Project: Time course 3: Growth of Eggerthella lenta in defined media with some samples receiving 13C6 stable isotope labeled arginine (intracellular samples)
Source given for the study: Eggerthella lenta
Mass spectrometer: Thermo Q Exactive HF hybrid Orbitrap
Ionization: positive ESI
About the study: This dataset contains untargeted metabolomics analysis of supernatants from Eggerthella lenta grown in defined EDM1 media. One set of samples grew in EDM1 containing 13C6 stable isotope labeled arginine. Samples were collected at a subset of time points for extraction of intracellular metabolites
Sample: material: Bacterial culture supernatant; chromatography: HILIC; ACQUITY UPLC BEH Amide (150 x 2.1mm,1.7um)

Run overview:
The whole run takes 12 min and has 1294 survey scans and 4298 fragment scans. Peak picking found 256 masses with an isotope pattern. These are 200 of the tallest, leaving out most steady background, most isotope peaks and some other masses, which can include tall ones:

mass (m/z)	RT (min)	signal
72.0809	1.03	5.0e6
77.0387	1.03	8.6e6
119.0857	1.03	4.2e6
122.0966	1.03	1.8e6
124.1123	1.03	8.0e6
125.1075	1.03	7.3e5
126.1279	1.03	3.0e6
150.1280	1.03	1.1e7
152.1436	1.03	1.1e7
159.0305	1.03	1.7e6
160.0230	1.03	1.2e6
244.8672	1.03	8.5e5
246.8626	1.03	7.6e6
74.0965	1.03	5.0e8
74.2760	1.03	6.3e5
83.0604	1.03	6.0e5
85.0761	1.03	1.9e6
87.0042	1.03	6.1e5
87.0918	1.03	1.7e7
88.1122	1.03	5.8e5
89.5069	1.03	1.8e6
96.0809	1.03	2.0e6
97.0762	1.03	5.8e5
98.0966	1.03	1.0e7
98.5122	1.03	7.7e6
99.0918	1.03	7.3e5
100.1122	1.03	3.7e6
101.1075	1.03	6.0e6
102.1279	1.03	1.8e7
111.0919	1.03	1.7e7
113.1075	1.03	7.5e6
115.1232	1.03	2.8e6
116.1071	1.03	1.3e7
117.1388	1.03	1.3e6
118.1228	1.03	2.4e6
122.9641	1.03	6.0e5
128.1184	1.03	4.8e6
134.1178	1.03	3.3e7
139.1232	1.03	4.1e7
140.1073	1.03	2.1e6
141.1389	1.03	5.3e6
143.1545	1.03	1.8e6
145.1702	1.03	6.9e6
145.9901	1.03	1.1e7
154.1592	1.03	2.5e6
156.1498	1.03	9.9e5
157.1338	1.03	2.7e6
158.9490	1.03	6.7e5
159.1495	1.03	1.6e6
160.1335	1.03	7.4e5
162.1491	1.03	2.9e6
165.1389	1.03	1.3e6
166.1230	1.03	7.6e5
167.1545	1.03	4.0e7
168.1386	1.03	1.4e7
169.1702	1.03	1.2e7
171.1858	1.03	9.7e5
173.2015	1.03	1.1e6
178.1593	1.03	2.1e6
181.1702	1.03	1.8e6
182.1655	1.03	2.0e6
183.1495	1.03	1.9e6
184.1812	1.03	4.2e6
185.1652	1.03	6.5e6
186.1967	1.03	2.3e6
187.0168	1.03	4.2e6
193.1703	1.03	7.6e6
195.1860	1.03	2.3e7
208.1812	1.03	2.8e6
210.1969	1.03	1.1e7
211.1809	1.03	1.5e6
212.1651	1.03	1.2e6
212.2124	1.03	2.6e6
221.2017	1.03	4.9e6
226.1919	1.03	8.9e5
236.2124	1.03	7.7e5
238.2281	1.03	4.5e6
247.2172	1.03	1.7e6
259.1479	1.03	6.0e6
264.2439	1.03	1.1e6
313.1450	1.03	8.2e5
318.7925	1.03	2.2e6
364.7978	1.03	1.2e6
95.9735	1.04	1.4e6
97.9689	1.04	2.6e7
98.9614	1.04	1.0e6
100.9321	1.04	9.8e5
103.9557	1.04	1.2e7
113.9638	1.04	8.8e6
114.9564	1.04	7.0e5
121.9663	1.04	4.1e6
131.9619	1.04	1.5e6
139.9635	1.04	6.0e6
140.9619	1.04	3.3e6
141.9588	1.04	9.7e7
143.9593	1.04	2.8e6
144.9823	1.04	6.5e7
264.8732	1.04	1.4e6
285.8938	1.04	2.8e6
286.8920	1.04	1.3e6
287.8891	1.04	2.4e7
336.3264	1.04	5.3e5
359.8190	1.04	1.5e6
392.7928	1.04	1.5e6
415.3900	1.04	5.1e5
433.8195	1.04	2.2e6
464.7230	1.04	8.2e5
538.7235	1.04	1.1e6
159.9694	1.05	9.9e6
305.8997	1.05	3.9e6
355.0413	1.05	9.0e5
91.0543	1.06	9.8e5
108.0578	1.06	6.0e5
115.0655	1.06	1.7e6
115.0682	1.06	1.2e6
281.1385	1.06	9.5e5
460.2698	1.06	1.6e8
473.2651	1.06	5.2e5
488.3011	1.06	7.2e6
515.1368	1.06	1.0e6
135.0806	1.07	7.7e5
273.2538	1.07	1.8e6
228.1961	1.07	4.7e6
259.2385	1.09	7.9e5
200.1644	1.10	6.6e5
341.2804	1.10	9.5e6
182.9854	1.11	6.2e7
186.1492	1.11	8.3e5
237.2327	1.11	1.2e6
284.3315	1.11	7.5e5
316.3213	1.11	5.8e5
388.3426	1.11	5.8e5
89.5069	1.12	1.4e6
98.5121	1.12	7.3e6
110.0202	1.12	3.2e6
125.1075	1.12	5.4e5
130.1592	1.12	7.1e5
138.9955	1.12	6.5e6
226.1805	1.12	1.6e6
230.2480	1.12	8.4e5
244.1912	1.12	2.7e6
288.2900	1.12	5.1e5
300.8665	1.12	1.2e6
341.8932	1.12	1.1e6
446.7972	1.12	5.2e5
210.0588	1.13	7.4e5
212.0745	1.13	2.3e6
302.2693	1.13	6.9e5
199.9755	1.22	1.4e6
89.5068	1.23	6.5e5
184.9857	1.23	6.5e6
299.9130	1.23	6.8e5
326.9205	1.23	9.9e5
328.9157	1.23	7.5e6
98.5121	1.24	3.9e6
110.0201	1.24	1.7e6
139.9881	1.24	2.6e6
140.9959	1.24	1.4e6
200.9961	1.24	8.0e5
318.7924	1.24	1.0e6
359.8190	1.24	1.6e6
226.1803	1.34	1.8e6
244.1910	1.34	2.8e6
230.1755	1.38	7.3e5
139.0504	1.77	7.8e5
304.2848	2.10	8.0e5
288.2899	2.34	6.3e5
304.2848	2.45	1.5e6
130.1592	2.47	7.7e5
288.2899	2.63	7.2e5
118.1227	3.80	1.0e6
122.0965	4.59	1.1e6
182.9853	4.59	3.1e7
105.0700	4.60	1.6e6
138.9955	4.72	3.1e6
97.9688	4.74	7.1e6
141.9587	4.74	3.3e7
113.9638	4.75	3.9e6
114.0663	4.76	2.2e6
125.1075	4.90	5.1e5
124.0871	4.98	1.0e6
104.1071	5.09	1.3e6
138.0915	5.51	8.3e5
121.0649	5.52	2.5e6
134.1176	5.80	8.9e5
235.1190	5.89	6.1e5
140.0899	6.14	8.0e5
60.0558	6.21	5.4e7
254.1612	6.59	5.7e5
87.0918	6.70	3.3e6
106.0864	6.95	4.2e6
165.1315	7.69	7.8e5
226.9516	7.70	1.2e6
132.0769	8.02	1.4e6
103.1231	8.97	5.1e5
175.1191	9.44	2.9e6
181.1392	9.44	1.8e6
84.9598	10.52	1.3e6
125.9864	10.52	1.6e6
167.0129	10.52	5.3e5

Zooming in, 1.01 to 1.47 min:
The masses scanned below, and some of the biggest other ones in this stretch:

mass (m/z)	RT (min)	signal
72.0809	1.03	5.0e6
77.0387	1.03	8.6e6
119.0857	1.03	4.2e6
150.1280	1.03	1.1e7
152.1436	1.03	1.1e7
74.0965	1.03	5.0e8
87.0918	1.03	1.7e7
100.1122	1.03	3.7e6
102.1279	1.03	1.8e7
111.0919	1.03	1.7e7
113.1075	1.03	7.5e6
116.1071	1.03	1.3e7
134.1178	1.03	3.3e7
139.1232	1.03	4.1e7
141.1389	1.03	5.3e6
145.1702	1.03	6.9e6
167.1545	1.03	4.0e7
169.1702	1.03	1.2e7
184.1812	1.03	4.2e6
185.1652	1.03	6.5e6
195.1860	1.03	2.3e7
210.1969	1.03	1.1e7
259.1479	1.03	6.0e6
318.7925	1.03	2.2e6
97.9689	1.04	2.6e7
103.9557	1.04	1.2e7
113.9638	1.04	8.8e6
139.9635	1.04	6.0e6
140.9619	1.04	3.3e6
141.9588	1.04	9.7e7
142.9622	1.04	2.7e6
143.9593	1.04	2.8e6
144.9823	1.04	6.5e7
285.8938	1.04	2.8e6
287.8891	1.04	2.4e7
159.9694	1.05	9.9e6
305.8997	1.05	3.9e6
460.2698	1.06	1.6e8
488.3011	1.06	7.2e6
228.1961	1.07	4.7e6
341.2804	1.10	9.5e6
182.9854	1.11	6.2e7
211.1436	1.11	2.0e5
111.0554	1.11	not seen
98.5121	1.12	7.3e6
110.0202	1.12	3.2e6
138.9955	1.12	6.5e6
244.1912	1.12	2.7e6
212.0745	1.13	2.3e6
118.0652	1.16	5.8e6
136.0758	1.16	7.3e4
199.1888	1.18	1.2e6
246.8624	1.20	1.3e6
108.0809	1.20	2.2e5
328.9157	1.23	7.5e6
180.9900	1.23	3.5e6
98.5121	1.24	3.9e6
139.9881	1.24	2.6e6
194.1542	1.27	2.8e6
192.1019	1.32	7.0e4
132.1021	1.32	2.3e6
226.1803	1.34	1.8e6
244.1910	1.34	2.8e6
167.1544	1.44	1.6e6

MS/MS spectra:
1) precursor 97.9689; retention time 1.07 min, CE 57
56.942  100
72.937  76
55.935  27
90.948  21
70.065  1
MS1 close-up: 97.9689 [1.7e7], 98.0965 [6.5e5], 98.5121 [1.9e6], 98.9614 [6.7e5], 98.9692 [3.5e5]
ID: Reads as inorganic or metal-containing ion. Confidence 0.80.

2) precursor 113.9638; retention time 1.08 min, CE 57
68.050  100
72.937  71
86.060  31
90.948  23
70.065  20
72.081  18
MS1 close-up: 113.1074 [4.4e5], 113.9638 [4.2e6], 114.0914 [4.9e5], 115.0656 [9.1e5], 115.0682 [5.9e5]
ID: Probably not a sample metabolite as such: iron adduct ion, FeC2H4NO+. Confidence 0.97.

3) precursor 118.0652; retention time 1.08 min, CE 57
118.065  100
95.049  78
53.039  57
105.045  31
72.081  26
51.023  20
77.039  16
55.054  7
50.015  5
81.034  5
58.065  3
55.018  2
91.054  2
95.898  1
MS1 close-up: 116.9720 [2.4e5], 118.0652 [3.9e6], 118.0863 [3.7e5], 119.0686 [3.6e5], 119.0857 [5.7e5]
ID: The ion is C8H8N+.

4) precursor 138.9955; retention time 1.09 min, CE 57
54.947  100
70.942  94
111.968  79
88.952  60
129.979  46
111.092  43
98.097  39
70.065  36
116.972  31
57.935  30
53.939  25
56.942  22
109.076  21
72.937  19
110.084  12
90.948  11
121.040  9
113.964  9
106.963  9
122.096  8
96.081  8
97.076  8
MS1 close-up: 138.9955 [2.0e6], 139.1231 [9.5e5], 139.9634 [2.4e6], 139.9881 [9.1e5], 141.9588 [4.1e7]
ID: Reads as inorganic or metal-containing ion. Confidence 0.80.

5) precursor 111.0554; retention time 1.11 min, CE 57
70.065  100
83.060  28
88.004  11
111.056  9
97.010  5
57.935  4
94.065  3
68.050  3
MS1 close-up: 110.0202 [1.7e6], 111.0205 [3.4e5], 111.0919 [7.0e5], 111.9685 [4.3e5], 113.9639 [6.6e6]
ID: The ion is C5H7N2O+. This scan alone may not settle the call.

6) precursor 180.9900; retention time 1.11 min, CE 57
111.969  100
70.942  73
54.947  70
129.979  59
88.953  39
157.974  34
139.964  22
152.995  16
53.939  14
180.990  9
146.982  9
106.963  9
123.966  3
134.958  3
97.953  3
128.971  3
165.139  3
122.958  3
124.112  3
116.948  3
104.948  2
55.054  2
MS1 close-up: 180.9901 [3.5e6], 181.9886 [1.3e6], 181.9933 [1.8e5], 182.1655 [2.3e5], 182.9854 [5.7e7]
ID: Reads as inorganic or metal-containing ion. Confidence 0.80.

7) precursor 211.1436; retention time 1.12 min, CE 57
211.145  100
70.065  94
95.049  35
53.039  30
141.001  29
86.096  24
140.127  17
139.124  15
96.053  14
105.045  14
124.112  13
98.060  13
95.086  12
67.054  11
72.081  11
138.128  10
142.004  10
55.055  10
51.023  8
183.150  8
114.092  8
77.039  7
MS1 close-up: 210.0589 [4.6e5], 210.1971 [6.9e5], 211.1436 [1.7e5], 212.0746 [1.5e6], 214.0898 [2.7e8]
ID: Likely Cyclo(proline-leucine), CC(C)CC1NC(=O)C2CCCN2C1=O or a close isomer (C11H18N2O2, [M+H]+). This scan alone may not settle the call. Confidence 0.72.
Annotated peaks: 51.023 C4H3+ | 53.039 C4H5+ | 55.055 C4H7+ | 67.054 C5H7+ | 70.065 C4H8N+ | 72.081 C4H10N+ | 77.039 C6H5+ | 86.096 C5H12N+ | 95.049 C6H7O+ | 95.086 C7H11+ | 98.060 C5H8NO+ | 105.045 C6H5N2+ | 114.092 C6H12NO+ (loss of C5H7NO) | 124.112 C8H14N+ (loss of C3H5NO2) | 138.128 C9H16N+ (loss of C2H3NO2) | 139.124 C8H15N2+ (loss of C3H4O2) | 183.150 C10H19N2O+ (loss of CO) | 211.145 precursor

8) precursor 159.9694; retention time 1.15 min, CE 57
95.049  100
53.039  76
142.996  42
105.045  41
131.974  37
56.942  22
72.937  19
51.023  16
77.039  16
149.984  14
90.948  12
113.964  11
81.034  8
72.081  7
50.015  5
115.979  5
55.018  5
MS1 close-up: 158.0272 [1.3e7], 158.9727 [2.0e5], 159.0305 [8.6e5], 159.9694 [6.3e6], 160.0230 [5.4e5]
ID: Probably not a sample metabolite as such: iron adduct ion, FeC3H6NO3+. This scan alone may not settle the call. Confidence 0.95.

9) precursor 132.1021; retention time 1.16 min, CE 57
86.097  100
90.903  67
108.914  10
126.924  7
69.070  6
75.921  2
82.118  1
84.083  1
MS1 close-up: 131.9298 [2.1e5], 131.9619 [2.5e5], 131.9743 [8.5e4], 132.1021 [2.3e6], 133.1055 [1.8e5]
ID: Tentatively Leucine, CC(C)CC(N)C(=O)O or a related isomer (C6H13NO2, [M+H]+). Confidence 0.55. Likely class: Carboxylic acids and derivatives.
Annotated peaks: 69.070 C5H9+ (loss of CH5NO2) | 86.097 C5H12N+ (loss of CH2O2)

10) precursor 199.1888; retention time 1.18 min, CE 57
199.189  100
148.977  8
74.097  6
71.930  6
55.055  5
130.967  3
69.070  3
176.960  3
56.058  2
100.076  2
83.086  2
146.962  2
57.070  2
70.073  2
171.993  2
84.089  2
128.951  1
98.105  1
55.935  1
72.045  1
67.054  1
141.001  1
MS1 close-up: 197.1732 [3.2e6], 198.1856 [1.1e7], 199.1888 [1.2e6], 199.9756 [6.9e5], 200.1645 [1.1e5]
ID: The ion is C12H24NO+. The selected precursor is its M+1 isotope peak.

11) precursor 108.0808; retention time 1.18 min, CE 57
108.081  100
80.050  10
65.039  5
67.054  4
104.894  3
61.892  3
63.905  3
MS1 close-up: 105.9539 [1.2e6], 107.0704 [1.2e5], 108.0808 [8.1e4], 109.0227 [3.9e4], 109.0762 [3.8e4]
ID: The ion is C7H10N+. Confidence 1.00.
Annotated peaks: 65.039 C5H5+ (loss of C2H5N) | 67.054 C5H7+ (loss of C2H3N) | 80.050 C5H6N+ (loss of C2H4) | 108.081 precursor

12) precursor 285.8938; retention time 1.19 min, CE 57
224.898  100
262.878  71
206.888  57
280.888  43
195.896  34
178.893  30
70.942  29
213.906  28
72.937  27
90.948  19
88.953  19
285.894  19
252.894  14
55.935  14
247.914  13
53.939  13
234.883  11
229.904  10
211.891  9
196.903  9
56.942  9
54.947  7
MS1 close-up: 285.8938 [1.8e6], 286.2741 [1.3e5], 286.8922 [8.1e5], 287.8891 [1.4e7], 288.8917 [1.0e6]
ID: Reads as inorganic or metal-containing ion. Confidence 0.80.

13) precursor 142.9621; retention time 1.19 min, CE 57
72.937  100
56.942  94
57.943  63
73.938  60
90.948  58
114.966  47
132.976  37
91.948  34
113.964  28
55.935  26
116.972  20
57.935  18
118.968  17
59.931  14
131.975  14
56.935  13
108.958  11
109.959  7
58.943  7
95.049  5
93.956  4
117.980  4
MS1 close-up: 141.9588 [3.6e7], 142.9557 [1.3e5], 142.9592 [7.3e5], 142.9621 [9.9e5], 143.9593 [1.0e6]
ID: Reads as inorganic or metal-containing ion. Confidence 0.80. The spectrum may be mixed.

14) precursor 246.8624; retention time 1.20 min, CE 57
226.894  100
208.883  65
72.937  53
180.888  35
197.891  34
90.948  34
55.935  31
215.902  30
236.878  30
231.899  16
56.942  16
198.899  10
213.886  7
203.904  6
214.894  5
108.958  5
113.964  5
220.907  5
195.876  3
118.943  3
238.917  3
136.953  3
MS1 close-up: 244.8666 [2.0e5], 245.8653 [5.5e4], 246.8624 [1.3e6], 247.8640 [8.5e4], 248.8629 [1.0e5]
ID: Reads as inorganic or metal-containing ion. Confidence 0.80.

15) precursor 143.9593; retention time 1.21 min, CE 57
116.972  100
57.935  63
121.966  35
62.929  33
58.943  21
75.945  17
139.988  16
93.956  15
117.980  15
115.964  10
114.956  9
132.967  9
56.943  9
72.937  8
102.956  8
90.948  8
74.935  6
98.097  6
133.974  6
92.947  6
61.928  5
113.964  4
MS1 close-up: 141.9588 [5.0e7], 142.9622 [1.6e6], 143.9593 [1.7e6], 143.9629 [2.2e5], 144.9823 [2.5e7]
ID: Reads as inorganic or metal-containing ion. Confidence 0.80.

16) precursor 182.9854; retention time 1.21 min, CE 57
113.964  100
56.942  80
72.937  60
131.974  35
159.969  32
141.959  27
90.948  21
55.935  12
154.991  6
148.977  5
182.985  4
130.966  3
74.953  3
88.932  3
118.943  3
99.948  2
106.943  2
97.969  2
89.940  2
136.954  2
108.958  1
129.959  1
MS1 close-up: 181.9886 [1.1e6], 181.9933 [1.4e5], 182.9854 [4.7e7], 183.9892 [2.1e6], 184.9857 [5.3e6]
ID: Reads as inorganic or metal-containing ion. Confidence 0.80.

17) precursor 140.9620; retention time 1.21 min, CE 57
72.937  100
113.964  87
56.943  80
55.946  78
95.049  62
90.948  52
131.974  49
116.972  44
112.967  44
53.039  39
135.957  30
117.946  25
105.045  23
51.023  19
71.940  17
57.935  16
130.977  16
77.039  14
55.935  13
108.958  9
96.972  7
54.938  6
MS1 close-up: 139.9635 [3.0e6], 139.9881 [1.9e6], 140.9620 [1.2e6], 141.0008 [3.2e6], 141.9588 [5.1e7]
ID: Reads as inorganic or metal-containing ion. Confidence 0.80. The spectrum may be mixed.

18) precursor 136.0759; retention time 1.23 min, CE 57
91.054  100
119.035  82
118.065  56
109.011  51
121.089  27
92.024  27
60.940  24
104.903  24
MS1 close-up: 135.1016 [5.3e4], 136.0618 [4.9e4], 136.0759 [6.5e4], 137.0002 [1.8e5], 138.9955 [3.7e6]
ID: The ion is C8H10NO+. The spectrum may be mixed.

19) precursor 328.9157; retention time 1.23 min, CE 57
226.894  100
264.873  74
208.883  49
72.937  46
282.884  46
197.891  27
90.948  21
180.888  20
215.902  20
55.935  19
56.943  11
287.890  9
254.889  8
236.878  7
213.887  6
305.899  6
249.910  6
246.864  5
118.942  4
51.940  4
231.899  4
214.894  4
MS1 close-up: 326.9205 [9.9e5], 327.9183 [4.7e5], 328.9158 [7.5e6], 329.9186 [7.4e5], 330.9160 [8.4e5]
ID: Reads as inorganic or metal-containing ion. Confidence 0.80.

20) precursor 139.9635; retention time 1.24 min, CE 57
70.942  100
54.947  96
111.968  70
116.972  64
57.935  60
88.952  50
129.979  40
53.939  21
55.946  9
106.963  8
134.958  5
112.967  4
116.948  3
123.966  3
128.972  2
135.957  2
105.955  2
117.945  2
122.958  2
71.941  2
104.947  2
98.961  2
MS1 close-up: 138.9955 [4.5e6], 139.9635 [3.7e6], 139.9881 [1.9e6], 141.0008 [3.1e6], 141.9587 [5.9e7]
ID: Reads as inorganic or metal-containing ion. Confidence 0.80.

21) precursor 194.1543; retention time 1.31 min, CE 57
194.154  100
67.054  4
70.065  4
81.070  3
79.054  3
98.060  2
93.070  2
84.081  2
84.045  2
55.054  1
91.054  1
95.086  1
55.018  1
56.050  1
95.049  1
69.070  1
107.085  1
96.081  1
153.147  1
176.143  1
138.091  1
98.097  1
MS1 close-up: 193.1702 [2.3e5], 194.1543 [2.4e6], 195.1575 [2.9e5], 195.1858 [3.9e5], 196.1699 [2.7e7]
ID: Likely formula C12H19NO ([M+H]+, ion C12H20NO+). Confidence 0.86.
Annotated peaks: 55.018 C3H3O+ | 55.054 C4H7+ | 56.050 C3H6N+ | 67.054 C5H7+ | 69.070 C5H9+ | 70.065 C4H8N+ | 79.054 C6H7+ | 81.070 C6H9+ | 84.045 C4H6NO+ | 84.081 C5H10N+ | 91.054 C7H7+ | 93.070 C7H9+ | 95.049 C6H7O+ (loss of C6H13N) | 95.086 C7H11+ (loss of C5H9NO) | 96.081 C6H10N+ (loss of C6H10O) | 98.060 C5H8NO+ (loss of C7H12) | 98.097 C6H12N+ (loss of C6H8O) | 107.085 C8H11+ (loss of C4H9NO) | 138.091 C8H12NO+ (loss of C4H8) | 176.143 C12H18N+ (loss of H2O) | 194.154 precursor
Ranked candidates for C12H19NO [M+H]+: 1-azatricyclo[7.3.1.05,13]tridecan-2-one, O=C1CCC2CCCC3CCCN1C32 (0.15) | 4-methyl-9-azatricyclo[7.3.0.03,5]dodecan-8-one, CC1C2CCC(=O)N3CCCC3CC12 (0.06) | C=CCC1CCCC(=O)N2CCCC12 (0.05) | not listed (0.74)

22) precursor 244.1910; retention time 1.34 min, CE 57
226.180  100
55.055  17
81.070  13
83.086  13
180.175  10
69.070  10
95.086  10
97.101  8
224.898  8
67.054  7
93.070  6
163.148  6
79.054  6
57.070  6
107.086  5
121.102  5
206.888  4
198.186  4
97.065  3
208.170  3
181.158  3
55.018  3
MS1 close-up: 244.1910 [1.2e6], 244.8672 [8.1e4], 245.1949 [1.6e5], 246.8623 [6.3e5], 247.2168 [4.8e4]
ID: Likely formula C13H25NO3 ([M+H]+, ion C13H26NO3+). Confidence 0.96. Likely class: Fatty Acyls.
Annotated peaks: 55.055 C4H7+ | 57.070 C4H9+ | 67.054 C5H7+ | 69.070 C5H9+ | 79.054 C6H7+ | 81.070 C6H9+ | 83.086 C6H11+ | 93.070 C7H9+ | 95.086 C7H11+ | 97.101 C7H13+ | 107.086 C8H11+ | 121.102 C9H13+ | 163.148 C12H19+ | 180.175 C12H22N+ (loss of CH2O2 + H2O) | 226.180 C13H24NO2+ (loss of H2O)
Ranked candidates for C13H25NO3 [M+H]+: 13-amino-13-oxotridecanoic acid, NC(=O)CCCCCCCCCCCC(=O)O (in silico) (0.21) | not listed (0.79)

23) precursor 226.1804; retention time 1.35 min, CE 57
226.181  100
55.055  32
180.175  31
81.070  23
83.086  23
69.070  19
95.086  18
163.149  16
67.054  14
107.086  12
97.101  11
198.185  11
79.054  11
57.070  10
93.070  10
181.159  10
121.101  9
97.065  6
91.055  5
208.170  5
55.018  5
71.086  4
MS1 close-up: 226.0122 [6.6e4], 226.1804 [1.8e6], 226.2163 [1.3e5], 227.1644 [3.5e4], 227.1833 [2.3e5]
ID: Comes out with scan 22, and the two masses fit one molecule, C13H25NO3, as [M+H]+ there and [M+H-H2O]+ here. So this ion is probably C13H24NO2+.
Annotated peaks: 55.018 C3H3O+ | 55.055 C4H7+ | 57.070 C4H9+ | 67.054 C5H7+ | 69.070 C5H9+ | 71.086 C5H11+ | 79.054 C6H7+ | 81.070 C6H9+ | 83.086 C6H11+ | 93.070 C7H9+ | 95.086 C7H11+ | 97.065 C6H9O+ | 97.101 C7H13+ | 107.086 C8H11+ | 121.101 C9H13+ | 163.149 C12H19+ (loss of CH5NO2) | 180.175 C12H22N+ (loss of CH2O2) | 181.159 C12H21O+ (loss of CH3NO) | 226.181 precursor

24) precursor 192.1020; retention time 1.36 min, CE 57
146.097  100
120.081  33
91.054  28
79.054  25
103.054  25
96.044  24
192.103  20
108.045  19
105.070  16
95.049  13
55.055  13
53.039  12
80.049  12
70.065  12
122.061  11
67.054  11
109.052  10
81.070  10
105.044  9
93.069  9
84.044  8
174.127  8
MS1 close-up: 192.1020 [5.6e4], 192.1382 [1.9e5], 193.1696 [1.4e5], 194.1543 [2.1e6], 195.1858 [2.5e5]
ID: The ion is C11H14NO2+. Confidence 0.99.
Annotated peaks: 53.039 C4H5+ | 55.055 C4H7+ | 67.054 C5H7+ | 70.065 C4H8N+ | 79.054 C6H7+ | 80.049 C5H6N+ | 81.070 C6H9+ | 84.044 C4H6NO+ | 91.054 C7H7+ | 93.069 C7H9+ (loss of C4H5NO2) | 95.049 C6H7O+ (loss of C5H7NO) | 96.044 C5H6NO+ (loss of C6H8O) | 103.054 C8H7+ (loss of C3H7NO2) | 105.070 C8H9+ (loss of C3H5NO2) | 108.045 C6H6NO+ (loss of C5H8O) | 120.081 C8H10N+ (loss of C3H4O2) | 122.061 C7H8NO+ (loss of C4H6O) | 146.097 C10H12N+ (loss of CH2O2) | 192.103 precursor

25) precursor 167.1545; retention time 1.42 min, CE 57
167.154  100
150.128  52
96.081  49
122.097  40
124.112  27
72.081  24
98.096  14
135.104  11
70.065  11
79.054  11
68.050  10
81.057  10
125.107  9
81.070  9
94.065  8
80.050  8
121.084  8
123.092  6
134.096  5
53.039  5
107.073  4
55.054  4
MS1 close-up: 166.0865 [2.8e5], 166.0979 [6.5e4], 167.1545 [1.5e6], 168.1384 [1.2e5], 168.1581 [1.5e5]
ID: The ion is C10H19N2+. Confidence 0.99. Likely class: Organonitrogen compounds.
Annotated peaks: 53.039 C4H5+ | 55.054 C4H7+ | 68.050 C4H6N+ (loss of C6H13N) | 70.065 C4H8N+ (loss of C6H11N) | 72.081 C4H10N+ (loss of C6H9N) | 79.054 C6H7+ (loss of C4H12N2) | 80.050 C5H6N+ (loss of C5H13N) | 81.070 C6H9+ (loss of C4H10N2) | 94.065 C6H8N+ (loss of C4H11N) | 96.081 C6H10N+ (loss of C4H9N) | 98.096 C6H12N+ (loss of C4H7N) | 122.097 C8H12N+ (loss of C2H7N) | 123.092 C7H11N2+ (loss of C3H8) | 124.112 C8H14N+ (loss of C2H5N) | 125.107 C7H13N2+ (loss of C3H6) | 135.104 C9H13N+• | 150.128 C10H16N+ (loss of NH3) | 167.154 precursor

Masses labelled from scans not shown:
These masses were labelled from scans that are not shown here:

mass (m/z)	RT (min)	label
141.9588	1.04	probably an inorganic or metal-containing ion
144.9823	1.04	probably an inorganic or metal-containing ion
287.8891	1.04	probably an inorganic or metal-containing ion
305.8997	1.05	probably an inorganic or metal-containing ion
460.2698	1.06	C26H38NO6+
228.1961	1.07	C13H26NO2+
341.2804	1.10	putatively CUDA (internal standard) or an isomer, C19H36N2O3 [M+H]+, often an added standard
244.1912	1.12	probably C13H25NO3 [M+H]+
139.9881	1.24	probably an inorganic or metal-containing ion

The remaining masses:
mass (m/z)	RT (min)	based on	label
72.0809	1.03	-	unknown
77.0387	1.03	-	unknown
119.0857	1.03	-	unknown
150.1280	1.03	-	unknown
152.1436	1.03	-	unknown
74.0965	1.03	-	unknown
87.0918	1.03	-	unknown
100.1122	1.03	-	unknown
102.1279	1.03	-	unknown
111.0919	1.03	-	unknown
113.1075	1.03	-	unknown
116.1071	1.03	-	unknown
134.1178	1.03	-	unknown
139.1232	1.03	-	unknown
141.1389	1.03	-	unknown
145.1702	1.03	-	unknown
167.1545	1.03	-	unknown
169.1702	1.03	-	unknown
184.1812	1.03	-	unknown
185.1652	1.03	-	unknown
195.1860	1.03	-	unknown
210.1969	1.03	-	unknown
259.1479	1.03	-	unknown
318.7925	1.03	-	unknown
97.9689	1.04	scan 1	probably an inorganic or metal-containing ion
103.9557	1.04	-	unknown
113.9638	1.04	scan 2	probably an iron adduct ion
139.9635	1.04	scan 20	probably an inorganic or metal-containing ion
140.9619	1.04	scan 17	probably an inorganic or metal-containing ion
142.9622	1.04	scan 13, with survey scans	probably an isotope peak of 141.9588
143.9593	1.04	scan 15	probably an inorganic or metal-containing ion
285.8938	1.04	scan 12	probably an inorganic or metal-containing ion
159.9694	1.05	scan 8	probably an iron adduct ion
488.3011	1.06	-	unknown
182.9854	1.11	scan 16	probably an inorganic or metal-containing ion
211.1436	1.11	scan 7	likely Cyclo(proline-leucine) or an isomer, C11H18N2O2 [M+H]+
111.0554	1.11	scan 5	probably C5H7N2O+ (not in the survey scan, so doubtful)
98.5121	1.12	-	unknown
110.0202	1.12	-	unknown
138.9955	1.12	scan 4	probably an inorganic or metal-containing ion
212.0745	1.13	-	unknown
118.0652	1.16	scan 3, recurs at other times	probably C8H8N+ (perhaps background, or a peak's tail)
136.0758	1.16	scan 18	probably C8H10NO+ (the spectrum may be mixed)
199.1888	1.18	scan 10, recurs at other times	perhaps an isotope peak of C12H24NO+ (perhaps background, or a peak's tail)
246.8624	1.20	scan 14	probably an inorganic or metal-containing ion
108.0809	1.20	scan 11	C7H10N+
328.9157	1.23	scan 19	probably an inorganic or metal-containing ion
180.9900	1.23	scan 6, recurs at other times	probably an inorganic or metal-containing ion (perhaps background, or a peak's tail)
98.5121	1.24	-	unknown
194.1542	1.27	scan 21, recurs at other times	probably C12H19NO [M+H]+ (perhaps background, or a peak's tail)
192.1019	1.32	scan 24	C11H14NO2+
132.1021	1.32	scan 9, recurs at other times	tentatively Leucine or an isomer, C6H13NO2 [M+H]+ (perhaps background, or a peak's tail)
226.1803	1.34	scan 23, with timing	probably [M+H-H2O]+ of the molecule that gives 244.1910 (C13H25NO3)
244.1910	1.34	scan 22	probably C13H25NO3 [M+H]+
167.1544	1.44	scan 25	C10H19N2+

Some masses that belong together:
- At 1.34 min, 2 masses probably come from one molecule, C13H25NO3: 244.1910 [M+H]+ and 226.1803 [M+H-H2O]+.